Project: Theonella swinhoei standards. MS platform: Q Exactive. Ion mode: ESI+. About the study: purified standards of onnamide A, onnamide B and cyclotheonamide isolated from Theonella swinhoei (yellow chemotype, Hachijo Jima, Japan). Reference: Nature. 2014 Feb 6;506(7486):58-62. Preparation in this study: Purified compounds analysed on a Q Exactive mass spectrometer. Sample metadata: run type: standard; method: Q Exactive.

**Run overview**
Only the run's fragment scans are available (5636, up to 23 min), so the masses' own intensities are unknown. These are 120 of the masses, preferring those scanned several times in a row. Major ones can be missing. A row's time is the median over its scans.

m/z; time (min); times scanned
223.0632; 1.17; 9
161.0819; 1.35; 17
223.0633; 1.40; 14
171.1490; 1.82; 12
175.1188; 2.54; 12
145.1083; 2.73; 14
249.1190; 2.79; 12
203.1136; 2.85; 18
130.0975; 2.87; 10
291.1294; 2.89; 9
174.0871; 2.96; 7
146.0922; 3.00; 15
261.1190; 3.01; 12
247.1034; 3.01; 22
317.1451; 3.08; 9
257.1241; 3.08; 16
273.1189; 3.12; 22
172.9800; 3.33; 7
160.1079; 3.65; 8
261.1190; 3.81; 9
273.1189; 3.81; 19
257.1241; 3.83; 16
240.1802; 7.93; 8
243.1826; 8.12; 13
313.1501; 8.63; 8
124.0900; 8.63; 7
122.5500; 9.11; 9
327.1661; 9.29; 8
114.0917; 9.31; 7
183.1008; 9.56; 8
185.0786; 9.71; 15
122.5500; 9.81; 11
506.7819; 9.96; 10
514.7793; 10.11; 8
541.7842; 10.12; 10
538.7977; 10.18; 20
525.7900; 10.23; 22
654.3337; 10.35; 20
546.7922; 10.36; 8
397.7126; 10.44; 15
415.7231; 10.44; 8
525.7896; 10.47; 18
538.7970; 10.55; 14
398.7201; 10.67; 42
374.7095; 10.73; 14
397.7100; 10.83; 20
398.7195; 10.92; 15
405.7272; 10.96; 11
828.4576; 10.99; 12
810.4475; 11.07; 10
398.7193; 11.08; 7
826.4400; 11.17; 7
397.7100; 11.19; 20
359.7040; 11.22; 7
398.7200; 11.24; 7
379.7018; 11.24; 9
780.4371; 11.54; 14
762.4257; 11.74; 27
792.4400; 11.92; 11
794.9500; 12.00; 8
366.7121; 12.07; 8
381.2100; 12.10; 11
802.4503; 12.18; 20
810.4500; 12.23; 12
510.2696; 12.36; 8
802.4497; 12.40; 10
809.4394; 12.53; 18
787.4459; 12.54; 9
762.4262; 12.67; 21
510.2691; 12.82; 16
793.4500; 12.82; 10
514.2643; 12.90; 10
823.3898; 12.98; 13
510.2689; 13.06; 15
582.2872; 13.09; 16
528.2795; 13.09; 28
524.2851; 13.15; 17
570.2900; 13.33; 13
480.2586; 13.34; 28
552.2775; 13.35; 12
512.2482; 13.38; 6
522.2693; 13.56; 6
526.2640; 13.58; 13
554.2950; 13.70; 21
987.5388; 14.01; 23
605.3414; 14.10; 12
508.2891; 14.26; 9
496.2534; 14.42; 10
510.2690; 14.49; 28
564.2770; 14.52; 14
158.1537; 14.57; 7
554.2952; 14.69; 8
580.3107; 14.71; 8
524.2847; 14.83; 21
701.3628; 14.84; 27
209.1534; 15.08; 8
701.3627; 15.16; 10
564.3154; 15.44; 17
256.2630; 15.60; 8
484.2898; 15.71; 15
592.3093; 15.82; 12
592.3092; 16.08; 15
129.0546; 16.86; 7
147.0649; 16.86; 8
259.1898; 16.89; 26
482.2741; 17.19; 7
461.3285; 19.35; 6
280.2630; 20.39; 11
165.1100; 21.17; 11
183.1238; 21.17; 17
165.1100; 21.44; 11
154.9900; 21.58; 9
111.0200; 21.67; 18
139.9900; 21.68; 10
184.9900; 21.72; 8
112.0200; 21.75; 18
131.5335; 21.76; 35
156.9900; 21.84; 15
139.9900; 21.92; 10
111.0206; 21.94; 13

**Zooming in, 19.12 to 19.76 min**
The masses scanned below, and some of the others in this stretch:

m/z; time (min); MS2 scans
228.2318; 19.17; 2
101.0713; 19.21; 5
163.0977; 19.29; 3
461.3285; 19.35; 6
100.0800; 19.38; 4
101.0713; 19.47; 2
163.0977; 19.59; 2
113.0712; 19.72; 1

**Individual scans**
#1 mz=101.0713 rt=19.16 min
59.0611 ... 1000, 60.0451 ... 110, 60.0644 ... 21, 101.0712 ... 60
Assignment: C4H9N2O+; most likely C4H8N2O as [M+H]+. No structure assigned. (p = 0.82). Likely class: Carboxylic acids and derivatives.
Ranked candidates for C4H8N2O [M+H]+:
  0.20 N-(1-aminoethylidene)acetamide, CC(=O)N=C(C)N
  0.05 N-(methyliminomethyl)acetamide, CN=CNC(C)=O
  0.75 not listed
Assigned peaks:
  59.0611: C2H7N2+ (loss of C2H2O)
  60.0451: C2H6NO+ (loss of C2H3N)
  101.0712: C4H9N2O+ precursor

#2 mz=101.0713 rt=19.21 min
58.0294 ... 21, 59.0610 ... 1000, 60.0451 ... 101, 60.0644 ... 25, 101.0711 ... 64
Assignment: C4H9N2O+; most likely C4H8N2O as [M+H]+. No structure assigned. (p = 0.82). Likely class: Carboxylic acids and derivatives.
Ranked candidates for C4H8N2O [M+H]+:
  0.20 N-(1-aminoethylidene)acetamide, CC(=O)N=C(C)N
  0.05 N-(methyliminomethyl)acetamide, CN=CNC(C)=O
  0.75 not listed
Assigned peaks:
  59.0610: C2H7N2+ (loss of C2H2O)
  60.0451: C2H6NO+ (loss of C2H3N)
  101.0711: C4H9N2O+ precursor

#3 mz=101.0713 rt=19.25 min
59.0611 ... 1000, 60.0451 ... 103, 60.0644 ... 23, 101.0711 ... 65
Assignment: C4H9N2O+; most likely C4H8N2O as [M+H]+. No structure assigned. (p = 0.82). Likely class: Carboxylic acids and derivatives.
Ranked candidates for C4H8N2O [M+H]+:
  0.20 N-(1-aminoethylidene)acetamide, CC(=O)N=C(C)N
  0.05 N-(methyliminomethyl)acetamide, CN=CNC(C)=O
  0.75 not listed
Assigned peaks:
  59.0611: C2H7N2+ (loss of C2H2O)
  60.0451: C2H6NO+ (loss of C2H3N)
  101.0711: C4H9N2O+ precursor

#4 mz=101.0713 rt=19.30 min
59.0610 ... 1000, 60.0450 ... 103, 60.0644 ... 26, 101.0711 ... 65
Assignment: C4H9N2O+; most likely C4H8N2O as [M+H]+. No structure assigned. (p = 0.82).
Ranked candidates for C4H8N2O [M+H]+:
  0.20 N-(1-aminoethylidene)acetamide, CC(=O)N=C(C)N
  0.05 N-(methyliminomethyl)acetamide, CN=CNC(C)=O
  0.75 not listed
Assigned peaks:
  59.0610: C2H7N2+ (loss of C2H2O)
  60.0450: C2H6NO+ (loss of C2H3N)
  101.0711: C4H9N2O+ precursor

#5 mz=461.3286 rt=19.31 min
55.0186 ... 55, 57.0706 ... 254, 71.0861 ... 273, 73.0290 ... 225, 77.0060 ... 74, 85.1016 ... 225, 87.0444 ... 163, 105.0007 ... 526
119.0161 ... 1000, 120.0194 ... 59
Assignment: Best ion formula, uncertain: C25H49O5S+. (p = 0.82).
Assigned peaks:
  55.0186: C3H3O+
  57.0706: C4H9+
  71.0861: C5H11+
  73.0290: C3H5O2+
  77.0060: C2H5OS+
  85.1016: C6H13+
  87.0444: C4H7O2+
  105.0007: C3H5O2S+
  119.0161: C4H7O2S+

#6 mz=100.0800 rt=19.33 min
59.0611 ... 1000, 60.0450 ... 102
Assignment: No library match. No confident formula.

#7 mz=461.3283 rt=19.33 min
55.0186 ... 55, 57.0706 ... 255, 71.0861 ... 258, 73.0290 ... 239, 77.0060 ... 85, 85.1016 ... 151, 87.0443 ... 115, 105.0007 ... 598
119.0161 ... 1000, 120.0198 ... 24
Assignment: Best ion formula, uncertain: C25H49O5S+. (p = 0.82).
Assigned peaks:
  55.0186: C3H3O+
  57.0706: C4H9+
  71.0861: C5H11+
  73.0290: C3H5O2+
  77.0060: C2H5OS+
  85.1016: C6H13+
  87.0443: C4H7O2+
  105.0007: C3H5O2S+
  119.0161: C4H7O2S+

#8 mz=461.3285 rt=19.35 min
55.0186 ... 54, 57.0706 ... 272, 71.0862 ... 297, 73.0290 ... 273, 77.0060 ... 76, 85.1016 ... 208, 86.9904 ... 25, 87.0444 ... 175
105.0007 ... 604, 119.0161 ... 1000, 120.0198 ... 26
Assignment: Best ion formula, uncertain: C25H49O5S+. (p = 0.82).
Assigned peaks:
  55.0186: C3H3O+
  57.0706: C4H9+
  71.0862: C5H11+
  73.0290: C3H5O2+
  77.0060: C2H5OS+
  85.1016: C6H13+
  87.0444: C4H7O2+
  105.0007: C3H5O2S+
  119.0161: C4H7O2S+

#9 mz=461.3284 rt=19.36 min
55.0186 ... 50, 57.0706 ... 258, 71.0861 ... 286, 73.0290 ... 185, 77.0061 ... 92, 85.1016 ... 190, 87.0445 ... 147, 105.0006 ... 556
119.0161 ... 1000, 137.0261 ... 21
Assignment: Best ion formula, uncertain: C25H49O5S+. (p = 0.82).
Assigned peaks:
  55.0186: C3H3O+
  57.0706: C4H9+
  71.0861: C5H11+
  73.0290: C3H5O2+
  77.0061: C2H5OS+
  85.1016: C6H13+
  87.0445: C4H7O2+
  105.0006: C3H5O2S+
  119.0161: C4H7O2S+

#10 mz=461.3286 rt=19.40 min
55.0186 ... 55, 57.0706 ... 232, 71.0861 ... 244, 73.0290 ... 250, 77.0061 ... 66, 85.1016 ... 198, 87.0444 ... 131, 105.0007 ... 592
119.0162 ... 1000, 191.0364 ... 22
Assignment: Best ion formula, uncertain: C25H49O5S+. (p = 0.82).
Assigned peaks:
  55.0186: C3H3O+
  57.0706: C4H9+
  71.0861: C5H11+
  73.0290: C3H5O2+
  77.0061: C2H5OS+
  85.1016: C6H13+
  87.0444: C4H7O2+
  105.0007: C3H5O2S+
  119.0162: C4H7O2S+

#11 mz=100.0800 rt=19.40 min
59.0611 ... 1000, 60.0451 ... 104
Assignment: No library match. No confident formula.

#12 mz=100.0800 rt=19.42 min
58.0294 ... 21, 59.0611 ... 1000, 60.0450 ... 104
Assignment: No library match. No confident formula.

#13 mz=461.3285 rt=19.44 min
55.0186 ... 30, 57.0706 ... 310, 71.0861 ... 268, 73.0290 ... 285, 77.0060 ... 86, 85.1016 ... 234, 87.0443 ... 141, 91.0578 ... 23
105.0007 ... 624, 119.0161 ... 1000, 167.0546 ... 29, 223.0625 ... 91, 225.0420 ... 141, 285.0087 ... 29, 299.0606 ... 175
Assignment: C25H49O5S+; most likely C25H48O5S as [M+H]+. No structure assigned. (p = 0.81).
Ranked candidates for C25H48O5S [M+H]+:
  0.19 CCCCCCCCCCCCCCCCCCOC(=O)CCS(=O)CCC(=O)OC (in silico)
  0.81 not listed
Assigned peaks:
  57.0706: C4H9+
  71.0861: C5H11+
  73.0290: C3H5O2+
  77.0060: C2H5OS+
  85.1016: C6H13+
  87.0443: C4H7O2+
  105.0007: C3H5O2S+
  119.0161: C4H7O2S+

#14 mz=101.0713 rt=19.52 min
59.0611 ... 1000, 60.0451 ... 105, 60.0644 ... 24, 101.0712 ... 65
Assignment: C4H9N2O+; most likely C4H8N2O as [M+H]+. No structure assigned. (p = 0.82). Likely class: Carboxylic acids and derivatives.
Ranked candidates for C4H8N2O [M+H]+:
  0.20 N-(1-aminoethylidene)acetamide, CC(=O)N=C(C)N
  0.05 N-(methyliminomethyl)acetamide, CN=CNC(C)=O
  0.75 not listed
Assigned peaks:
  59.0611: C2H7N2+ (loss of C2H2O)
  60.0451: C2H6NO+ (loss of C2H3N)
  101.0712: C4H9N2O+ precursor

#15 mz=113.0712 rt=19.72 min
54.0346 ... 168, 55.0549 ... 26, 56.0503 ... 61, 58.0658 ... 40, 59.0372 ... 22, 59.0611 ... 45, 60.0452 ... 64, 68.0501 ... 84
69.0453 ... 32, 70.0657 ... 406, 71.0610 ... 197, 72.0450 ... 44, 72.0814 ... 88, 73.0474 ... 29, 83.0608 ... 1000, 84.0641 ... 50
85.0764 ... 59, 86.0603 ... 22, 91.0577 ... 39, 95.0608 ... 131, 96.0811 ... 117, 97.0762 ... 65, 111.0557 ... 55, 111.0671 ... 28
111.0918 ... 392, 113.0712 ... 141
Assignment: C5H9N2O+; most likely C5H8N2O as [M+H]+. No structure assigned. (p = 0.75).
Assigned peaks:
  54.0346: C3H4N+ (loss of C2H5NO)
  56.0503: C3H6N+ (loss of C2H3NO)
  59.0611: C2H7N2+ (loss of C3H2O)
  60.0452: C2H6NO+ (loss of C3H3N)
  68.0501: C4H6N+ (loss of CH3NO)
  70.0657: C4H8N+ (loss of HNCO)
  71.0610: C3H7N2+ (loss of C2H2O)
  72.0450: C3H6NO+ (loss of C2H3N)
  83.0608: C4H7N2+ (loss of CH2O)
  85.0764: C4H9N2+ (loss of CO)
  95.0608: C5H7N2+ (loss of H2O)
  113.0712: C5H9N2O+ precursor

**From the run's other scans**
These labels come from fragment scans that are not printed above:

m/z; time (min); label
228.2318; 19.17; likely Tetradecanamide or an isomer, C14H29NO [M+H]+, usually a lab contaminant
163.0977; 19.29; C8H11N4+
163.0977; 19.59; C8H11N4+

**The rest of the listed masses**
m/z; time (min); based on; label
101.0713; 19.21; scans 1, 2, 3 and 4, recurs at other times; probably C4H8N2O [M+H]+ (perhaps background, or a peak's tail)
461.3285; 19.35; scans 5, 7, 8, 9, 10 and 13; probably C25H48O5S [M+H]+
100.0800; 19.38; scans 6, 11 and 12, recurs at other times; unlabelled (perhaps background, or a peak's tail)
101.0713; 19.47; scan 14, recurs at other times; probably C4H8N2O [M+H]+ (perhaps background, or a peak's tail)
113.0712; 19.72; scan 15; probably C5H8N2O [M+H]+